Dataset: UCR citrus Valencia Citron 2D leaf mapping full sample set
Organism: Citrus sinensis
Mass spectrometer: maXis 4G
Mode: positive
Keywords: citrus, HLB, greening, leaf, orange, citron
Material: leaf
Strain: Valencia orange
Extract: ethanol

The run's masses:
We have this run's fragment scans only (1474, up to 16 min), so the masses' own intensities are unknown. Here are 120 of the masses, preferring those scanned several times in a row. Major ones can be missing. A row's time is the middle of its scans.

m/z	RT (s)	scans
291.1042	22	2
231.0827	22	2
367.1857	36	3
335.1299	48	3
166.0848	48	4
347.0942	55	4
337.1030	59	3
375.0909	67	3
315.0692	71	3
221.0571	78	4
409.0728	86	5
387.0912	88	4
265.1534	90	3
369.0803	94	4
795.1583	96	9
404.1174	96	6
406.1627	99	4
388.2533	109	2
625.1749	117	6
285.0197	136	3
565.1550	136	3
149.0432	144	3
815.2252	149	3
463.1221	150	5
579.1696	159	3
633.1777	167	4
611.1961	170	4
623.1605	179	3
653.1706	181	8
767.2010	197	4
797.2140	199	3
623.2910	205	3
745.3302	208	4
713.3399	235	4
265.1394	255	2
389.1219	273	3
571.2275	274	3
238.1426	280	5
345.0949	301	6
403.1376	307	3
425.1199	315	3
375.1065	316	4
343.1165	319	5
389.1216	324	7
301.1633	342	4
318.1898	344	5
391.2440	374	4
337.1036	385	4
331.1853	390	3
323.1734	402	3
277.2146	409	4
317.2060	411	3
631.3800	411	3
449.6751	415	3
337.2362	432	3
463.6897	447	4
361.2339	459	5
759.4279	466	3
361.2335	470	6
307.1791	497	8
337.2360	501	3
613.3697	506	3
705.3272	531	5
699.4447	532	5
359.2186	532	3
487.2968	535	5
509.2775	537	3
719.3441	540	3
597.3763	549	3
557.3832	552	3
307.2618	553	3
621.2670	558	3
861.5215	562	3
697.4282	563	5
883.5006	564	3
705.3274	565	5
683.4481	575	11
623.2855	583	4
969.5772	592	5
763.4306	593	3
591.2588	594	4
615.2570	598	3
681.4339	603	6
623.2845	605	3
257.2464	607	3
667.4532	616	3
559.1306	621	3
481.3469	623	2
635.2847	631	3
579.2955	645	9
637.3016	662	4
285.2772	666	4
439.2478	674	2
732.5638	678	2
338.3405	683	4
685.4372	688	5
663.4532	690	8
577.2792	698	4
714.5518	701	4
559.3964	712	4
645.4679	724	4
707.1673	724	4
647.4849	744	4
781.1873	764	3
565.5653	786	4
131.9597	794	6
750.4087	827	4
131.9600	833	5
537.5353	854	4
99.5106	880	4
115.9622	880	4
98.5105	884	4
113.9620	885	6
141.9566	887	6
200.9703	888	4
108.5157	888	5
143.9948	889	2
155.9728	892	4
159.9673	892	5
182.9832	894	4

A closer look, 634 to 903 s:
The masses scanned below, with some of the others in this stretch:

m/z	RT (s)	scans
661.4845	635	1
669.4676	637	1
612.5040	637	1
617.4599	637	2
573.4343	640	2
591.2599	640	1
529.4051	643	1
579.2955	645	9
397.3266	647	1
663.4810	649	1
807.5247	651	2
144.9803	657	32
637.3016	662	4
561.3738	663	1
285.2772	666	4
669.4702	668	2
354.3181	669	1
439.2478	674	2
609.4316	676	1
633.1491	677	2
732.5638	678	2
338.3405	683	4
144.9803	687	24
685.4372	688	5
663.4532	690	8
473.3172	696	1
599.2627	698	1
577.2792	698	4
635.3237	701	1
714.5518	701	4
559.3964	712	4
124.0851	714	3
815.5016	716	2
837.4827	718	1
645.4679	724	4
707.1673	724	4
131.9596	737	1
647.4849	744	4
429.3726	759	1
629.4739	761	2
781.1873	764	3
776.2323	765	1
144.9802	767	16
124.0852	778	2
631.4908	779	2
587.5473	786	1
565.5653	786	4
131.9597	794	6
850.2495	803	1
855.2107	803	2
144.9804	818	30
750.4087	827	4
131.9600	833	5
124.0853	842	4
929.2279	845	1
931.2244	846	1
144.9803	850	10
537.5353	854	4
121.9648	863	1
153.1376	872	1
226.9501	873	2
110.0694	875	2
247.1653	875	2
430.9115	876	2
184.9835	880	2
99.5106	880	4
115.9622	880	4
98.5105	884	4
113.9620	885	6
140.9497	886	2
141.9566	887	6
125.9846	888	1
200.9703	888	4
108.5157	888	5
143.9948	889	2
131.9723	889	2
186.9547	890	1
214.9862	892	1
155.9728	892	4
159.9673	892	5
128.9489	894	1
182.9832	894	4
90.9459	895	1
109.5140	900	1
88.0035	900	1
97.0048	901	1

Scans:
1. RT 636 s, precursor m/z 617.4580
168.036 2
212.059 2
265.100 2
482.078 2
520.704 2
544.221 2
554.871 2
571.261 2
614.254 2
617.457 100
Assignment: Tentative composition C32H66NaO9+. Another ion of the same compound would help confirm this.

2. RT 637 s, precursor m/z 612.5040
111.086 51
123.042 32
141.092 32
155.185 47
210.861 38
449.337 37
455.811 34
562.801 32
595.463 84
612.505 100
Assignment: Tentative composition C32H70NO9+. This scan alone may not settle the call.

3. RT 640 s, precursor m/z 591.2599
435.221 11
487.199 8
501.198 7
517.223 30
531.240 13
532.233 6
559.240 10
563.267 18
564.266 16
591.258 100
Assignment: Neutral losses: CO to 563.267, C2H4O2 to 531.240.

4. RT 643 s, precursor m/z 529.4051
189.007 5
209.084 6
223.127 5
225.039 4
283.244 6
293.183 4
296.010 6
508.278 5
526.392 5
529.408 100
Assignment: Tentative composition C28H58NaO7+. Another ion of the same compound would help confirm this.

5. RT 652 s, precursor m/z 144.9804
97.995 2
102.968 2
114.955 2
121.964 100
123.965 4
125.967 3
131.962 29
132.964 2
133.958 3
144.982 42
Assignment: Likely inorganic or metal-containing ion. Confidence 0.80.

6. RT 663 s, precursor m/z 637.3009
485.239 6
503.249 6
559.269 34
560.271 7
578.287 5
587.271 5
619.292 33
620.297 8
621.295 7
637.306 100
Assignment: Tentative composition C37H41N4O6+. Confidence 0.53.
Annotated peaks: 637.306 = C37H41N4O6+ precursor | 619.292 = C37H39N4O5+ loss of H2O | 559.269 = C35H35N4O3+ loss of C2H6O3 | 503.249 = C30H35N2O5+

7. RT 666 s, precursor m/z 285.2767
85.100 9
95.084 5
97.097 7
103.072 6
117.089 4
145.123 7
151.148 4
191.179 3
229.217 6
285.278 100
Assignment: Tentative composition C18H37O2+.

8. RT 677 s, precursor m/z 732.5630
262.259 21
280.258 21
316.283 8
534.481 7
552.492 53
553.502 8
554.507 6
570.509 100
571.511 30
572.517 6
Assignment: Ion C40H78NO10+, likely [M+H]+ of C40H77NO10; structure open. Confidence 0.93. Class: Sphingolipids.
Annotated peaks: 570.509 = C34H68NO5+ | 316.283 = C18H38NO3+

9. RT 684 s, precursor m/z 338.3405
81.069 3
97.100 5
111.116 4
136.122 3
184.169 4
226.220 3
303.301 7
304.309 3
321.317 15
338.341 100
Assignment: Composition C22H44NO+; not identified further. This scan alone may not settle the call.

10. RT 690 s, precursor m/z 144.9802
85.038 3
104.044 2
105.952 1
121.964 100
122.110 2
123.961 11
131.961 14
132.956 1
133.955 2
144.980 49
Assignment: Likely inorganic or metal-containing ion. Confidence 0.80.

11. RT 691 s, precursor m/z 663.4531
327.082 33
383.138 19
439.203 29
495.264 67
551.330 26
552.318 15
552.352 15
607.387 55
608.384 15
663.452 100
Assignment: Ion C42H64O4P+, likely [M+H]+ of C42H63O4P; structure open. Confidence 0.81.
Chance of each structure for C42H63O4P [M+H]+: 34% Tris(2,4-di-tert-butylphenyl)phosphate, CC(C)(C)c1ccc(OP(=O)(Oc2ccc(C(C)(C)C)cc2C(C)(C)C)Oc2ccc(C(C)(C)C)cc2C(C)(C)C)c(C(C)(C)C)c1 | 3% tris(2,5-ditert-butylphenyl) phosphate, CC(C)(C)c1ccc(C(C)(C)C)c(OP(=O)(Oc2cc(C(C)(C)C)ccc2C(C)(C)C)Oc2cc(C(C)(C)C)ccc2C(C)(C)C)c1 | 63% other
Annotated peaks: 663.452 = C42H64O4P+ precursor | 607.387 = C38H56O4P+ loss of C4H8 | 551.330 = C34H48O4P+ | 495.264 = C30H40O4P+ | 439.203 = C26H32O4P+ | 383.138 = C22H24O4P+

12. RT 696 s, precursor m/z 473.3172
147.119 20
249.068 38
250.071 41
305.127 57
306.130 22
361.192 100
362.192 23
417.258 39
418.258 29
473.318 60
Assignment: Tentative composition C29H46O3P+. This scan alone may not settle the call.

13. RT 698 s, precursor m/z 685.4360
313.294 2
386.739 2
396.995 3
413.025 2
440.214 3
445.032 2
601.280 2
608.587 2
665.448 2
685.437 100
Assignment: Comes out with scan 11, and the two masses fit one molecule, C42H63O4P, as [M+H]+ there and [M+Na]+ here. So this ion is probably C42H63NaO4P+.

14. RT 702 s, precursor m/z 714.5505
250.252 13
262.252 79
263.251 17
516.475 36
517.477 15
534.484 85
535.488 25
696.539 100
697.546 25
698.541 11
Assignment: Tentatively the lipid HexCer 34:2;O3 (C40H75NO9, [M+H]+). Confidence 0.60.
Annotated peaks: 696.539 = C40H74NO8+ loss of H2O | 534.484 = C34H64NO3+ | 516.475 = C34H62NO2+ | 262.252 = C18H32N+ | 250.252 = C17H32N+

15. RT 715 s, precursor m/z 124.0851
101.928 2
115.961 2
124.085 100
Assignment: Tentative composition C4H11N3Na+. This scan alone may not settle the call.

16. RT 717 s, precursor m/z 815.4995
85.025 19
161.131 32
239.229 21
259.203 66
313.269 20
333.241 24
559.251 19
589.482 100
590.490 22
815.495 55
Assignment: Unassigned.

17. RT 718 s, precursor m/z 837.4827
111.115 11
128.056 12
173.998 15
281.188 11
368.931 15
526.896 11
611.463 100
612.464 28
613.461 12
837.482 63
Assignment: Unknown.

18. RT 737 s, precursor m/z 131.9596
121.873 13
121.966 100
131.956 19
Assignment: Likely inorganic or metal-containing ion. This scan alone may not settle the call. Confidence 0.77.

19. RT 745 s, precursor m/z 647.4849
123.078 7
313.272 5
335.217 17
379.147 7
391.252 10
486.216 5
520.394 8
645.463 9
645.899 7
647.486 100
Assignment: Tentative composition C37H68NaO7+.

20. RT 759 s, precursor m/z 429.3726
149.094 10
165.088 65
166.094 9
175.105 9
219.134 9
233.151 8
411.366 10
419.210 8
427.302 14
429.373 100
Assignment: Composition C29H49O2+; not identified further.

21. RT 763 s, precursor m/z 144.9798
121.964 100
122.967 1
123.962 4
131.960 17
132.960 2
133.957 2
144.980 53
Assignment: Likely inorganic or metal-containing ion. This scan alone may not settle the call. Confidence 0.65.

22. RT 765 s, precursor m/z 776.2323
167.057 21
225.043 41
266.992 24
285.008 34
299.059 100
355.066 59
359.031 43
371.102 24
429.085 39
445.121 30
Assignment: Likely siloxane background ion. This scan alone may not settle the call. Confidence 0.93.

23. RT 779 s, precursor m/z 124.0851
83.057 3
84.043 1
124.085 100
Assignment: Ion C4H11N3Na+, likely [M+Na]+ of C4H11N3; structure open. This scan alone may not settle the call. Confidence 0.81.
Annotated peaks: 124.085 = C4H11N3Na+ precursor | 83.057 = C2H8N2Na+ loss of C2H3N

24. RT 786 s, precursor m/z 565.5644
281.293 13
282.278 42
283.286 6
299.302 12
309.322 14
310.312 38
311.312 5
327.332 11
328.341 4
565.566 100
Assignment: [M+H]+ of C36H72N2O2; probably N-[2-(hexadecanoylamino)ethyl]octadecanamide, CCCCCCCCCCCCCCCCCC(=O)NCCNC(=O)CCCCCCCCCCCCCCC or a near isomer. Confidence 0.72.
Annotated peaks: 565.566 = C36H73N2O2+ precursor | 310.312 = C20H40NO+ | 282.278 = C18H36NO+ | 281.293 = C18H37N2+

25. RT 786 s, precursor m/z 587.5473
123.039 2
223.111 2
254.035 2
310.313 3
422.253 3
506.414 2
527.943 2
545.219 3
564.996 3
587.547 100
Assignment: Appears at about the same time as scan 24, and together they fit one molecule, C36H72N2O2, as [M+H]+ there and [M+Na]+ here. So this ion is probably C36H72N2NaO2+.

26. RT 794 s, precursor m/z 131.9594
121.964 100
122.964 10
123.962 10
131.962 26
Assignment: Likely inorganic or metal-containing ion. This scan alone may not settle the call. Confidence 0.72.

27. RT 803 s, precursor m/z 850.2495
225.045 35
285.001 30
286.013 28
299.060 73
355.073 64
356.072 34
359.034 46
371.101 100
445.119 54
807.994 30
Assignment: Likely siloxane background ion. This scan alone may not settle the call. Confidence 0.93.

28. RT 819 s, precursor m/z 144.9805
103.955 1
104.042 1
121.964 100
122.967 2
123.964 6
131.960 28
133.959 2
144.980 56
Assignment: Likely inorganic or metal-containing ion. Confidence 0.80.

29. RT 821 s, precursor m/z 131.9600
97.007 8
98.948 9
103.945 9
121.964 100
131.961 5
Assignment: Likely inorganic or metal-containing ion. This scan alone may not settle the call. Confidence 0.77.

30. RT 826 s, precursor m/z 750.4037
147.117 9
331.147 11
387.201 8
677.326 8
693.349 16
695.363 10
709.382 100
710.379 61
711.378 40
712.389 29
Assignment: Formula candidates: C39H60NO13+ 0.11.

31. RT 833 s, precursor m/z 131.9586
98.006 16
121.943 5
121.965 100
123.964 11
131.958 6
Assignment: Likely inorganic or metal-containing ion. This scan alone may not settle the call. Confidence 0.63.

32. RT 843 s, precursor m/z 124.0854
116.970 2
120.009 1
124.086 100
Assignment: Tentative composition C4H11N3Na+. This scan alone may not settle the call.

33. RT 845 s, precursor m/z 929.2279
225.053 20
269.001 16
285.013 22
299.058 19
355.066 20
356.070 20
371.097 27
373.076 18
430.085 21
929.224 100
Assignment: Likely siloxane background ion. This scan alone may not settle the call. Confidence 0.93.

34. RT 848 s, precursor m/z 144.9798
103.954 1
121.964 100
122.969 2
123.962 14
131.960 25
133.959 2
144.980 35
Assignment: Likely inorganic or metal-containing ion. This scan alone may not settle the call. Confidence 0.63.

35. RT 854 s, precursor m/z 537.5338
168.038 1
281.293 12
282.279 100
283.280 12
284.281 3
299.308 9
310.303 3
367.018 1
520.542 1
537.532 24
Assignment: [M+H]+ of C34H68N2O2; a weak lead is N-[2-(hexadecanoylamino)ethyl]hexadecanamide, CCCCCCCCCCCCCCCC(=O)NCCNC(=O)CCCCCCCCCCCCCCC or something close to it. Confidence 0.68.
Annotated peaks: 537.532 = C34H69N2O2+ precursor | 282.279 = C18H36NO+ | 281.293 = C18H37N2+

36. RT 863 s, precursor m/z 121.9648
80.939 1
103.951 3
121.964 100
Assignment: Likely inorganic or metal-containing ion. This scan alone may not settle the call. Confidence 0.68.

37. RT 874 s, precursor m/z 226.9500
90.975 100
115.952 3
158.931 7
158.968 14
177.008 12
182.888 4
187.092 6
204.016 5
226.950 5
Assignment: Likely salt cluster ion. Confidence 0.97.

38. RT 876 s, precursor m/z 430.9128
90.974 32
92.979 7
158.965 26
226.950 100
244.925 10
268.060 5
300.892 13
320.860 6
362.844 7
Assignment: Likely salt cluster ion. Confidence 0.80.

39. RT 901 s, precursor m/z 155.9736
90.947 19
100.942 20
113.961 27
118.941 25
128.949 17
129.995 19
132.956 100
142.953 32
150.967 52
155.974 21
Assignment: Likely inorganic or metal-containing ion. Confidence 0.80.

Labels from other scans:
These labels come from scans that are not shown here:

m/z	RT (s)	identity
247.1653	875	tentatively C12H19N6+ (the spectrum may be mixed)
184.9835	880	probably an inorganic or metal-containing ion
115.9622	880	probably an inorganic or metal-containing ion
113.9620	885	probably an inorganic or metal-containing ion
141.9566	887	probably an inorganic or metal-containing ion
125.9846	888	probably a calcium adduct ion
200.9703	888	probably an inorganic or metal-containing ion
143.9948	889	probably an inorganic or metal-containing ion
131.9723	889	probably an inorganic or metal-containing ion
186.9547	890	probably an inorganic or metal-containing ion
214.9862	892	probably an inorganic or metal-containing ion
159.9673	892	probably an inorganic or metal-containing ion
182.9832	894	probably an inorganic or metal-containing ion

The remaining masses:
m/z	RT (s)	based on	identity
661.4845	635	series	probably an ethoxylated polymer, in a series 44.026 Da apart in neutral mass
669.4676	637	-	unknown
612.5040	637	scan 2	tentatively C32H70NO9+
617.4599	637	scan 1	tentatively C32H66NaO9+, in a PEG-type series, so probably a contaminant
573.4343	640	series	probably an ethoxylated polymer, in a series 44.026 Da apart in neutral mass
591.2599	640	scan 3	unknown
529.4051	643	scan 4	tentatively C28H58NaO7+, in a PEG-type series, so probably a contaminant
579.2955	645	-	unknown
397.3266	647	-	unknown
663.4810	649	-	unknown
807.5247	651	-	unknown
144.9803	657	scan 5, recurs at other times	probably an inorganic or metal-containing ion (perhaps background, or a peak's tail)
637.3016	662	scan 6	tentatively C37H41N4O6+
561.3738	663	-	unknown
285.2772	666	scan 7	tentatively C18H37O2+
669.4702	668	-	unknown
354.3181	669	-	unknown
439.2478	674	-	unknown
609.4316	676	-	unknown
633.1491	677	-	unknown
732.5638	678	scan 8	probably C40H77NO10 [M+H]+
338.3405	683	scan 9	probably C22H44NO+
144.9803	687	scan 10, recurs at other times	probably an inorganic or metal-containing ion (perhaps background, or a peak's tail)
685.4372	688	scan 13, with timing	probably [M+Na]+ of the molecule that gives 663.4532 (C42H63O4P)
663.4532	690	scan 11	probably C42H63O4P [M+H]+
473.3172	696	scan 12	tentatively C29H46O3P+
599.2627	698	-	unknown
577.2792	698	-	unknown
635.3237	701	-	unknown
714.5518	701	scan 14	tentatively HexCer 34:2;O3, C40H75NO9 [M+H]+
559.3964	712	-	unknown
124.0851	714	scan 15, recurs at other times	tentatively C4H11N3Na+ (perhaps background, or a peak's tail)
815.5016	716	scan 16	unknown
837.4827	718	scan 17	unknown
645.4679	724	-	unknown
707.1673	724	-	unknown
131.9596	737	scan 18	probably an inorganic or metal-containing ion
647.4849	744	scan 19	tentatively C37H68NaO7+
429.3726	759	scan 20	probably C29H49O2+
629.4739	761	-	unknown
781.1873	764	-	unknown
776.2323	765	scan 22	probably a siloxane background ion
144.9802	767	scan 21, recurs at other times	probably an inorganic or metal-containing ion (perhaps background, or a peak's tail)
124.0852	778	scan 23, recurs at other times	probably C4H11N3 [M+Na]+ (perhaps background, or a peak's tail)
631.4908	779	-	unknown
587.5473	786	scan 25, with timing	probably [M+Na]+ of the molecule that gives 565.5653 (likely N-[2-(hexadecanoylamino)ethyl]octadecanamide or an isomer), usually a lab contaminant
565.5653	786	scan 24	likely N-[2-(hexadecanoylamino)ethyl]octadecanamide or an isomer, C36H72N2O2 [M+H]+, usually a lab contaminant
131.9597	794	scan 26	probably an inorganic or metal-containing ion
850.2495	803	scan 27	probably a siloxane background ion
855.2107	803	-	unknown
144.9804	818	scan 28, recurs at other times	probably an inorganic or metal-containing ion (perhaps background, or a peak's tail)
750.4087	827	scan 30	unknown
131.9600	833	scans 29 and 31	probably an inorganic or metal-containing ion
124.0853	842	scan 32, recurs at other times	tentatively C4H11N3Na+ (perhaps background, or a peak's tail)
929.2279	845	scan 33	probably a siloxane background ion
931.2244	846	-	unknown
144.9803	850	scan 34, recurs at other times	probably an inorganic or metal-containing ion (perhaps background, or a peak's tail)
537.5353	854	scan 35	tentatively N-[2-(hexadecanoylamino)ethyl]hexadecanamide or an isomer, C34H68N2O2 [M+H]+, usually a lab contaminant
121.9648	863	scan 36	probably an inorganic or metal-containing ion
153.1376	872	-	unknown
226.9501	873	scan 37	probably a salt cluster ion
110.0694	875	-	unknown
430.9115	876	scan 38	probably a salt cluster ion
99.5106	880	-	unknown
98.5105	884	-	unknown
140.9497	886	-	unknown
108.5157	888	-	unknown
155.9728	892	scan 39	probably an inorganic or metal-containing ion
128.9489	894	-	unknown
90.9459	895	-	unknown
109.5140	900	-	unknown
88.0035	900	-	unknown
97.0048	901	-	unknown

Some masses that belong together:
- At 690 s, 2 masses probably come from one molecule, C42H63O4P: 663.4532 [M+H]+ and 685.4372 [M+Na]+.
- At 786 s, 2 masses probably come from one molecule, likely N-[2-(hexadecanoylamino)ethyl]octadecanamide or an isomer (C36H72N2O2), usually a lab contaminant: 565.5653 [M+H]+ and 587.5473 [M+Na]+.